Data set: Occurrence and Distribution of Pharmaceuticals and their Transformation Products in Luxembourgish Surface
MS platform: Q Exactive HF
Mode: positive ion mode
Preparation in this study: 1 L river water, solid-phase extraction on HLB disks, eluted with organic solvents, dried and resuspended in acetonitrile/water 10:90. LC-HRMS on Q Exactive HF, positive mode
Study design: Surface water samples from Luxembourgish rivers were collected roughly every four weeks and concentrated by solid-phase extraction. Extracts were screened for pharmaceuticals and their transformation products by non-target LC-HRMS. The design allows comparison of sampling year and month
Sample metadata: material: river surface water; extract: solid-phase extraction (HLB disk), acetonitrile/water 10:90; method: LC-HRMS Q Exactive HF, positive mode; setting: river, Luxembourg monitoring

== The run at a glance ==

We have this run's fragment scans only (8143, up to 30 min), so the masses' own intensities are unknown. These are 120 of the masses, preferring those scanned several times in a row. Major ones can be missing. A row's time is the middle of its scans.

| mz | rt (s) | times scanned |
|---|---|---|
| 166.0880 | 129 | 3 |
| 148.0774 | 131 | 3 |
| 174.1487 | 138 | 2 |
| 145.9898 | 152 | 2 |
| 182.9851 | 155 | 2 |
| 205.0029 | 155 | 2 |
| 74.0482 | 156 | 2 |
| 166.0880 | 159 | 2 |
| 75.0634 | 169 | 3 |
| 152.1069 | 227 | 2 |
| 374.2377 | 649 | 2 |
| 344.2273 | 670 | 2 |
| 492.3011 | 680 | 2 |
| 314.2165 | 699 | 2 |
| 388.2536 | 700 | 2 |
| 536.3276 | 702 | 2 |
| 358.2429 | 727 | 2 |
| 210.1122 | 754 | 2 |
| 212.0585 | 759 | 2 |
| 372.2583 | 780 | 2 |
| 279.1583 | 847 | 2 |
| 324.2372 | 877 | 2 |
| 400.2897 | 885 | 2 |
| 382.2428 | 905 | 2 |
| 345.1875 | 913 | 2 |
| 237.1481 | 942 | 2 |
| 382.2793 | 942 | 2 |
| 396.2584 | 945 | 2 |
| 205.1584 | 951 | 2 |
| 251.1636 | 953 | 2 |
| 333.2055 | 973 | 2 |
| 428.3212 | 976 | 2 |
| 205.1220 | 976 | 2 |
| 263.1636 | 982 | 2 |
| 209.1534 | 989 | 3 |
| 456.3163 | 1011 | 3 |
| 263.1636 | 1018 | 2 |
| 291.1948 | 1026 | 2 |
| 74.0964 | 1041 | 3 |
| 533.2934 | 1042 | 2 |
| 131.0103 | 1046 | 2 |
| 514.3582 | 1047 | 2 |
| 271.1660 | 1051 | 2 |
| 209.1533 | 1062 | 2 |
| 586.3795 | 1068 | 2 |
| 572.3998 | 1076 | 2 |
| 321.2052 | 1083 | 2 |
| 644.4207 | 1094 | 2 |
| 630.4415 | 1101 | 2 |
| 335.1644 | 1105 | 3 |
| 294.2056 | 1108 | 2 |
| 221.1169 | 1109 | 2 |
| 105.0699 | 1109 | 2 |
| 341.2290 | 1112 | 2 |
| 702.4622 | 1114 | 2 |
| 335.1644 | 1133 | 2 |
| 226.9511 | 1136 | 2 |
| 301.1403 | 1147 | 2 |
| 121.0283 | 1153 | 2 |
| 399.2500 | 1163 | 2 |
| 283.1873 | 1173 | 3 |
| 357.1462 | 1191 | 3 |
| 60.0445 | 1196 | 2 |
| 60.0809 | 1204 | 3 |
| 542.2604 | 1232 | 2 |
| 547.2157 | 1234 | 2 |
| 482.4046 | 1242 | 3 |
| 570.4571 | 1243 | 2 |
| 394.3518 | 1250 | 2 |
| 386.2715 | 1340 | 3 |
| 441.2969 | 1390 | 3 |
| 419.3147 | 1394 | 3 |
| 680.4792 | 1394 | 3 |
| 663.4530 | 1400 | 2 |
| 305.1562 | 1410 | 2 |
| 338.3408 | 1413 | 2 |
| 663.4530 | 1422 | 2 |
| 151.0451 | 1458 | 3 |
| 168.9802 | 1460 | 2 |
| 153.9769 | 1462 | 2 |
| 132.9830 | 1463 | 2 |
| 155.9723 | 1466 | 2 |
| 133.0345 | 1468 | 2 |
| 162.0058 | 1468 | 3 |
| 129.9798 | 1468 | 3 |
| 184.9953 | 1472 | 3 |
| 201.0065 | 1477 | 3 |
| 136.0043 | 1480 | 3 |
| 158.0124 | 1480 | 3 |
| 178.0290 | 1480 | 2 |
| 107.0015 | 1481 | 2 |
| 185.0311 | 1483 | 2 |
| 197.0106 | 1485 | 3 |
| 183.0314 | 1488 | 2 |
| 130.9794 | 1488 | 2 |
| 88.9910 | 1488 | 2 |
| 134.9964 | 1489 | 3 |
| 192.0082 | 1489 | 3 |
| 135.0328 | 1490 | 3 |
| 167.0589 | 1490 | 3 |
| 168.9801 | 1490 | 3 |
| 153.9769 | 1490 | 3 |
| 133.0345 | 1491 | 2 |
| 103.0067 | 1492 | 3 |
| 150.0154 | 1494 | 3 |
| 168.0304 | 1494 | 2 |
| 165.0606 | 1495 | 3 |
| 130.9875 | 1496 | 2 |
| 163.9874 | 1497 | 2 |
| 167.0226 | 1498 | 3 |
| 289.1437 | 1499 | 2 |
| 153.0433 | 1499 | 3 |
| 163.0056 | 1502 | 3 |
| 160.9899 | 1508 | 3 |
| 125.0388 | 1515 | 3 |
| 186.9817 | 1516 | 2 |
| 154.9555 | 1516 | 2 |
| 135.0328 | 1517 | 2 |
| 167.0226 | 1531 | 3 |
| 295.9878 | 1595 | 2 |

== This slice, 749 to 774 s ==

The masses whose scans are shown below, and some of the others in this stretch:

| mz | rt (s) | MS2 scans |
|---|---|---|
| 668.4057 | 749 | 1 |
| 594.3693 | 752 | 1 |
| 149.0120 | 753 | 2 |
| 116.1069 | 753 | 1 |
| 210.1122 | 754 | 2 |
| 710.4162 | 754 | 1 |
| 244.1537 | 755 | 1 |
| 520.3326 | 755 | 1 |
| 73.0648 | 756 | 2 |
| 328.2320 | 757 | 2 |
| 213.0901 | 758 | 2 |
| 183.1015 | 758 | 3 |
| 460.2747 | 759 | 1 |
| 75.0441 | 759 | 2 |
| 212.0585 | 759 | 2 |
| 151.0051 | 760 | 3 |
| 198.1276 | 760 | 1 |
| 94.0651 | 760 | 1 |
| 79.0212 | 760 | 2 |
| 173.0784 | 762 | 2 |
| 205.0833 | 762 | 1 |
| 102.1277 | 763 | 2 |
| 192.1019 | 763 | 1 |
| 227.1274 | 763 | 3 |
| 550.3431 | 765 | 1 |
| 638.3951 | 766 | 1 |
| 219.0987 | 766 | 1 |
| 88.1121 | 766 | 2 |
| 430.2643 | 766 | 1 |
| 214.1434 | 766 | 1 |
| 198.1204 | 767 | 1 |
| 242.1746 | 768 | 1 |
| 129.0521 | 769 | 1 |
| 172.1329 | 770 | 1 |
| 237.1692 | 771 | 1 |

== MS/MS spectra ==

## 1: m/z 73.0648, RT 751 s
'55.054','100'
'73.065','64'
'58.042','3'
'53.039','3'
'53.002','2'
C4H9O+; most likely C4H8O as [M+H]+. No structure assigned. Class: Organooxygen compounds.
Chance of each structure for C4H8O [M+H]+:
Butanone, CCC(C)=O (47%)
2-methylpropanal, CC(C)C=O (11%)
something else (42%)
Peak assignments:
55.054: C4H7+ (loss of H2O)
73.065: C4H9O+ (precursor)

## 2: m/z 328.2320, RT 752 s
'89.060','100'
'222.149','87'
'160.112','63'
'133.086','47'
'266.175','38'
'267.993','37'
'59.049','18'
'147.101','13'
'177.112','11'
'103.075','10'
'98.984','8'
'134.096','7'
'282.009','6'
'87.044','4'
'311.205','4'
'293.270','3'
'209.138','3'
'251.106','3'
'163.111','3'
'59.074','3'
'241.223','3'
Ion formula probably C14H34NO7+.
Peak assignments:
59.049: C3H7O+
89.060: C4H9O2+
103.075: C5H11O2+
133.086: C6H13O3+
147.101: C7H15O3+
160.112: C11H14N+
177.112: C8H17O4+

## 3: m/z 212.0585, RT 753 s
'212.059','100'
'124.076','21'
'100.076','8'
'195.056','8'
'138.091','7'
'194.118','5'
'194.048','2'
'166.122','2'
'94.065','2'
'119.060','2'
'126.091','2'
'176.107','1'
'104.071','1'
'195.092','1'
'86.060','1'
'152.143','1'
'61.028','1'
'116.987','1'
Neutral losses: H2O to 194.048. Tentative formulas, best first: C9H11ClN3O+ 0.60; C8H11N3O2P+ 0.16. Top candidate: [M+H]+ of C9H10ClN3O. Assuming C9H11ClN3O+: peaks explained: 194.048 C9H9ClN3+, 124.076 C7H10NO+, 119.060 C7H7N2+, 100.076 C5H10NO+, 94.065 C6H8N+. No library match.

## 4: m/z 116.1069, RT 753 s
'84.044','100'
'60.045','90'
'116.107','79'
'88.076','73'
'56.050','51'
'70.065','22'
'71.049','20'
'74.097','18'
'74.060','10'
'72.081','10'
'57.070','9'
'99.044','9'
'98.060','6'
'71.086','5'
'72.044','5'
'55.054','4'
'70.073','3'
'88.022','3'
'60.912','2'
Ion formula C6H14NO+; adduct and structure open.
Peak assignments:
56.050: C3H6N+ (loss of C3H8O)
57.070: C4H9+ (loss of C2H5NO)
60.045: C2H6NO+ (loss of C4H8)
70.065: C4H8N+ (loss of C2H6O)
71.049: C4H7O+ (loss of C2H7N)
71.086: C5H11+ (loss of CH3NO)
72.044: C3H6NO+ (loss of C3H8)
72.081: C4H10N+ (loss of C2H4O)
74.060: C3H8NO+ (loss of C3H6)
74.097: C4H12N+ (loss of C2H2O)
88.076: C4H10NO+ (loss of C2H4)
116.107: C6H14NO+ (precursor)

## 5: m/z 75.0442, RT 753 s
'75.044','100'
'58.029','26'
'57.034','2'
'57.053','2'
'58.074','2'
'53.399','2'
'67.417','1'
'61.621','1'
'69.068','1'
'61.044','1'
C3H7O2+; most likely C3H6O2 as [M+H]+. No structure assigned.

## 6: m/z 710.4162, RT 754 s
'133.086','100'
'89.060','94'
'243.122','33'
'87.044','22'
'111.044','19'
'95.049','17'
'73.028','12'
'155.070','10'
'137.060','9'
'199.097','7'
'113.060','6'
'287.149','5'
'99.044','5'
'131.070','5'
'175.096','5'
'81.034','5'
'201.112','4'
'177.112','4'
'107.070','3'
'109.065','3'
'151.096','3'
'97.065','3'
Fragments with one fitting formula: 89.060 C4H9O2+, 87.044 C4H7O2+, 73.028 C3H5O2+. Often a marker: 89.060 (polyethylene glycol unit); isomers are possible. Tentative formulas, best first: C30H64NO17+ 0.19. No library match.

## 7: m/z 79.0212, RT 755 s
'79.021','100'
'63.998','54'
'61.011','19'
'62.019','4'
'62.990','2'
Dimethyl sulfoxide, C[S+](C)[O-]; C2H6OS, [M+H]+. No standard was run.
Chance of each structure for C2H6OS [M+H]+:
Dimethyl sulfoxide, C[S+](C)[O-] (90%)
something else (10%)
Peak assignments:
61.011: C2H5S+ (loss of H2O)
79.021: C2H7OS+ (precursor)

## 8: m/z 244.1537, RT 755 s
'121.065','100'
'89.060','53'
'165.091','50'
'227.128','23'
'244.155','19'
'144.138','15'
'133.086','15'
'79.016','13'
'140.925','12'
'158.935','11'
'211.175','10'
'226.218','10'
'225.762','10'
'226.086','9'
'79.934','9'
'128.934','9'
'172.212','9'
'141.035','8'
Tentatively 2-[2-(2-phenoxyethoxy)ethoxy]ethanol, OCCOCCOCCOc1ccccc1 (C12H18O4, [M+NH4]+). Class: Phenol ethers.
Chance of each structure for C12H18O4 [M+NH4]+:
2-[2-(2-phenoxyethoxy)ethoxy]ethanol, OCCOCCOCCOc1ccccc1 (60%)
something else (40%)
Peak assignments:
89.060: C4H9O2+ (loss of C8H13NO2)
121.065: C8H9O+
133.086: C6H13O3+ (loss of C6H9NO)
165.091: C10H13O2+
227.128: C12H19O4+ (loss of NH3)
244.155: C12H22NO4+ (precursor)

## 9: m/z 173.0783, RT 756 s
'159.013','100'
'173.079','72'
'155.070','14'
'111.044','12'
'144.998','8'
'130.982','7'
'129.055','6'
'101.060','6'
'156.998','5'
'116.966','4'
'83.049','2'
Ion formula probably C6H14NaO4+. Another ion of the same compound would help confirm this.

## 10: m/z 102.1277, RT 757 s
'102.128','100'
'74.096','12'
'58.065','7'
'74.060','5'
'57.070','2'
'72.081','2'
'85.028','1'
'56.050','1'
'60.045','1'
Tentatively Triethylamine, CCN(CC)CC (C6H15N, [M+H]+). Class: Organonitrogen compounds.
Chance of each structure for C6H15N [M+H]+:
Triethylamine, CCN(CC)CC (56%)
something else (44%)
Peak assignments:
57.070: C4H9+ (loss of C2H7N)
58.065: C3H8N+ (loss of C3H8)
72.081: C4H10N+ (loss of C2H6)
74.096: C4H12N+ (loss of C2H4)
102.128: C6H16N+ (precursor)

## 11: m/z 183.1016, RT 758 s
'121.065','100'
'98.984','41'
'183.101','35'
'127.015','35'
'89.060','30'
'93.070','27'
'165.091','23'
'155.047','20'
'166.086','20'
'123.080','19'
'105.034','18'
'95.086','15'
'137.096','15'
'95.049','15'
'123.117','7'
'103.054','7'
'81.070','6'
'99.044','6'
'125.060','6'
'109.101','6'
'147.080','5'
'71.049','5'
C10H15O3+; most likely C10H14O3 as [M+H]+. No structure assigned.
Chance of each structure for C10H14O3 [M+H]+:
2-(2-phenoxyethoxy)ethanol, OCCOCCOc1ccccc1 (22%)
something else (78%)
Peak assignments:
71.049: C4H7O+ (loss of C6H8O2)
81.070: C6H9+ (loss of C4H6O3)
89.060: C4H9O2+ (loss of C6H6O)
93.070: C7H9+ (loss of C3H6O3)
95.049: C6H7O+ (loss of C4H8O2)
95.086: C7H11+ (loss of C3H4O3)
99.044: C5H7O2+ (loss of C5H8O)
103.054: C8H7+
105.034: C7H5O+
109.101: C8H13+ (loss of C2H2O3)
121.065: C8H9O+ (loss of C2H6O2)
123.080: C8H11O+ (loss of C2H4O2)
125.060: C7H9O2+ (loss of C3H6O)
137.096: C9H13O+ (loss of CH2O2)
147.080: C10H11O+ (loss of 2 H2O)
165.091: C10H13O2+ (loss of H2O)
183.101: C10H15O3+ (precursor)

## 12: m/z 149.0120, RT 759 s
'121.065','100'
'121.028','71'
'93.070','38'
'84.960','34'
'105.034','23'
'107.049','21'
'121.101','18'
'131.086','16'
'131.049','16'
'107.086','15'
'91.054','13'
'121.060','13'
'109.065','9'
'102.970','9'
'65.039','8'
No confident formula. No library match.

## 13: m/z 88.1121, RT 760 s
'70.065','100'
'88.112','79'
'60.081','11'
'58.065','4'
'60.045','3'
C5H14N+; most likely C5H13N as [M+H]+. No structure assigned.

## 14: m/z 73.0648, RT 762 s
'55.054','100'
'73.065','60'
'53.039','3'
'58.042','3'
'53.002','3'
C4H9O+; most likely C4H8O as [M+H]+. No structure assigned. Class: Organooxygen compounds.
Chance of each structure for C4H8O [M+H]+:
Butanone, CCC(C)=O (47%)
2-methylpropanal, CC(C)C=O (11%)
something else (42%)
Peak assignments:
55.054: C4H7+ (loss of H2O)
73.065: C4H9O+ (precursor)

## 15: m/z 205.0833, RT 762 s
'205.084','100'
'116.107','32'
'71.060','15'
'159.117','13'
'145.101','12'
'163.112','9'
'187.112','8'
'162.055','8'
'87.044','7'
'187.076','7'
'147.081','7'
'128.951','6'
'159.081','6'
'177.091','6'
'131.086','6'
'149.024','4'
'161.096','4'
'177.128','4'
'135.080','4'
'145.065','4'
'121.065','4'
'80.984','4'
Ion formula C10H14NaO3+; adduct and structure open. Another ion of the same compound would help confirm this.

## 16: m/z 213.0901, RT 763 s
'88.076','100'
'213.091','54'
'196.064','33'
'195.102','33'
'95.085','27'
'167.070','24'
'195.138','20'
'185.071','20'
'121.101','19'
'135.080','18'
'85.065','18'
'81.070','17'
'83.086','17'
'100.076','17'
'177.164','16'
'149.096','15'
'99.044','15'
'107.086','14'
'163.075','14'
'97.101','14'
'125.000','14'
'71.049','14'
Neutral losses: NH3 to 196.064. Fragments with one fitting formula: 121.101 C9H13+, 107.086 C8H11+, 95.085 C7H11+, 88.076 C4H10NO+, 83.086 C6H11+, 81.070 C6H9+, 71.049 C4H7O+. No confident formula. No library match.

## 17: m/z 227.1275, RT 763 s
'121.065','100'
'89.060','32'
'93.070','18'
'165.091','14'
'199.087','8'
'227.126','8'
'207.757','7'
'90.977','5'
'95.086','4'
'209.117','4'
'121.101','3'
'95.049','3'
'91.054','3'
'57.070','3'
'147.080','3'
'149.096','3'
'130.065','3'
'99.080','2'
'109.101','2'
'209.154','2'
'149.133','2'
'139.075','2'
C12H19O4+; most likely C12H18O4 as [M+H]+. No structure assigned.
Chance of each structure for C12H18O4 [M+H]+:
2-[2-(2-phenoxyethoxy)ethoxy]ethanol, OCCOCCOCCOc1ccccc1 (42%)
something else (58%)
Peak assignments:
89.060: C4H9O2+ (loss of C8H10O2)
93.070: C7H9+ (loss of C5H10O4)
121.065: C8H9O+ (loss of C4H10O3)
165.091: C10H13O2+ (loss of C2H6O2)
227.126: C12H19O4+ (precursor)

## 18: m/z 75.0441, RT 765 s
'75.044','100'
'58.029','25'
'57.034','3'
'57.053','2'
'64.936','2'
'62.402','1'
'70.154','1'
C3H7O2+; most likely C3H6O2 as [M+H]+. No structure assigned.

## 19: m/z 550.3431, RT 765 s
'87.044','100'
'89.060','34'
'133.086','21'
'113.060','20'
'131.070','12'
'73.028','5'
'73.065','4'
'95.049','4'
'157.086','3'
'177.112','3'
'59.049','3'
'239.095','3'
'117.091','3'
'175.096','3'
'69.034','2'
C23H52NO13+; most likely C23H48O13 as [M+NH4]+. No structure assigned.
Chance of each structure for C23H48O13 [M+NH4]+:
COC(O)COCCOCCOCCOCCOCCOCCOCCOCCOCCOCCO (18%)
OCCOCCOCCOCC(COCCOCCO)(COCCOCCO)COCCOCCO (4%)
something else (78%)
Peak assignments:
73.028: C3H5O2+
73.065: C4H9O+
87.044: C4H7O2+
89.060: C4H9O2+
113.060: C6H9O2+
131.070: C6H11O3+
133.086: C6H13O3+

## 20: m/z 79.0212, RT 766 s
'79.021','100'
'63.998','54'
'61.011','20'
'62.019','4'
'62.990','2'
Dimethyl sulfoxide, C[S+](C)[O-]; C2H6OS, [M+H]+. No standard was run.
Chance of each structure for C2H6OS [M+H]+:
Dimethyl sulfoxide, C[S+](C)[O-] (90%)
something else (10%)
Peak assignments:
61.011: C2H5S+ (loss of H2O)
79.021: C2H7OS+ (precursor)

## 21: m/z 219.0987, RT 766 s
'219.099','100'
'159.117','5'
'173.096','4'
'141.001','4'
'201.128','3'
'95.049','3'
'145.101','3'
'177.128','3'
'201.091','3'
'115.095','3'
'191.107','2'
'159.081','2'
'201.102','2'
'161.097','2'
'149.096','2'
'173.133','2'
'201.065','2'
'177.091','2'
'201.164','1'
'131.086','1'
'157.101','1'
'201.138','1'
Ion formula C11H16NaO3+; adduct and structure open. Another ion of the same compound would help confirm this.

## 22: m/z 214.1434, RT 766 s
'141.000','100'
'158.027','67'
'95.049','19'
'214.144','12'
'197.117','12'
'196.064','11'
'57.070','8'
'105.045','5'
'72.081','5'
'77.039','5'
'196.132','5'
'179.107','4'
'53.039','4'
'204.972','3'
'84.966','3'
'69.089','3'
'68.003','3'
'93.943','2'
Ion formula C11H20NO3+; adduct and structure open. A better scan would help confirm this. Much of the strong signal is not assigned to this ion.

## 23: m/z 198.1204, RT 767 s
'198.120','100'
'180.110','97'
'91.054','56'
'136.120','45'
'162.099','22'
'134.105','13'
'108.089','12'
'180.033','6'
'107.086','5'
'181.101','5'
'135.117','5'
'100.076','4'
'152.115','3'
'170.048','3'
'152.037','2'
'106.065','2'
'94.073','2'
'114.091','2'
Ion formula C11H17O3+; adduct and structure open. What was isolated is the M+1 isotope of that ion.

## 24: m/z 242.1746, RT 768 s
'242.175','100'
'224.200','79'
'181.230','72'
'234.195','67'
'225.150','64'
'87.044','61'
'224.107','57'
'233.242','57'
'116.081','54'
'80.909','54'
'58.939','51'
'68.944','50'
Ion formula probably C13H24NO3+.

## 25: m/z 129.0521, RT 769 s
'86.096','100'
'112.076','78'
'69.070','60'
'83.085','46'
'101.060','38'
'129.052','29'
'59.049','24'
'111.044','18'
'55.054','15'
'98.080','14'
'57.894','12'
Fragments with one fitting formula: 59.049 C3H7O+. No confident formula. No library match.

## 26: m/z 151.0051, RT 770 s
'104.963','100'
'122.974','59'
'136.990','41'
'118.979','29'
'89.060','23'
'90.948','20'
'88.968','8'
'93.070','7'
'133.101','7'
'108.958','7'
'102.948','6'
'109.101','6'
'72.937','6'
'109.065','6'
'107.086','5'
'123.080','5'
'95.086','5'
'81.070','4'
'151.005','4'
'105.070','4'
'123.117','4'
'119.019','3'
Reads as inorganic or metal-containing ion.

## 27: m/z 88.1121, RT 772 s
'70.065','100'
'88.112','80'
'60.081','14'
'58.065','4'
C5H14N+; most likely C5H13N as [M+H]+. No structure assigned.

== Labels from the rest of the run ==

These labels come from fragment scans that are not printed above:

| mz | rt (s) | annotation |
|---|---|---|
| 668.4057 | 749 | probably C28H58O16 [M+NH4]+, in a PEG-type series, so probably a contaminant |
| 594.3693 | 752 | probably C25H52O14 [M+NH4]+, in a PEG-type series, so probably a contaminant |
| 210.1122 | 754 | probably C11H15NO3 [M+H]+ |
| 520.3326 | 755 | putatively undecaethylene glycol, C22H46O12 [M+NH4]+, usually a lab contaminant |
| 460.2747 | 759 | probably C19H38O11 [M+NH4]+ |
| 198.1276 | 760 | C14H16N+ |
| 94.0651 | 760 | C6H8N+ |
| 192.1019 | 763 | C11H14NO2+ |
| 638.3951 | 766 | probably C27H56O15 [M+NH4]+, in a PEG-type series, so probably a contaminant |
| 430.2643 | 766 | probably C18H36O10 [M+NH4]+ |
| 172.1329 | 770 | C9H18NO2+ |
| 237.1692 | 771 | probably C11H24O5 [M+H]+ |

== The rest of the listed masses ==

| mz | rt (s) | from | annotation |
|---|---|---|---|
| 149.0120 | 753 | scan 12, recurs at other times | not assigned (perhaps background, or a peak's tail) |
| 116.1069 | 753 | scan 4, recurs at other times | C6H14NO+ (perhaps background, or a peak's tail) |
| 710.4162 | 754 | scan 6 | not assigned |
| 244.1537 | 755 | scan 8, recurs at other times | tentatively 2-[2-(2-phenoxyethoxy)ethoxy]ethanol, C12H18O4 [M+NH4]+, usually a lab contaminant (perhaps background, or a peak's tail) |
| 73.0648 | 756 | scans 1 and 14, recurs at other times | probably C4H8O [M+H]+ (perhaps background, or a peak's tail) |
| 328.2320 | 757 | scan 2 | tentatively C14H34NO7+ |
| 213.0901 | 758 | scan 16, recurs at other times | not assigned (perhaps background, or a peak's tail) |
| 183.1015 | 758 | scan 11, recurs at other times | probably C10H14O3 [M+H]+ (perhaps background, or a peak's tail) |
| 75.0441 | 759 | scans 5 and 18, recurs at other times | probably C3H6O2 [M+H]+ (perhaps background, or a peak's tail) |
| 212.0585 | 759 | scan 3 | not assigned |
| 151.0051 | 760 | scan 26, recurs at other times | probably an inorganic or metal-containing ion (perhaps background, or a peak's tail) |
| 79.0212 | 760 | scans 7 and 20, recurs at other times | Dimethyl sulfoxide, C2H6OS [M+H]+, usually a lab contaminant (perhaps background, or a peak's tail) |
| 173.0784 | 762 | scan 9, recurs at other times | tentatively C6H14NaO4+ (perhaps background, or a peak's tail) |
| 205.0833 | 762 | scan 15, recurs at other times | probably C10H14NaO3+ (perhaps background, or a peak's tail) |
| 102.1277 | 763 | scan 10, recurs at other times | tentatively Triethylamine, C6H15N [M+H]+, usually a lab contaminant (perhaps background, or a peak's tail) |
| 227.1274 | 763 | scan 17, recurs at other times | probably C12H18O4 [M+H]+ (perhaps background, or a peak's tail) |
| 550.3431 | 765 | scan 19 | probably C23H48O13 [M+NH4]+, in a PEG-type series, so probably a contaminant |
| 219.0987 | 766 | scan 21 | probably C11H16NaO3+ |
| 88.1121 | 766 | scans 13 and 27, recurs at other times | probably C5H13N [M+H]+ (perhaps background, or a peak's tail) |
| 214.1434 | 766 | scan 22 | probably C11H20NO3+ (the spectrum may be mixed) |
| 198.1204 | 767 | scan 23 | perhaps an isotope peak of C11H17O3+ |
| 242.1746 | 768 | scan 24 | tentatively C13H24NO3+ |
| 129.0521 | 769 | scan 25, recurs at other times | not assigned (perhaps background, or a peak's tail) |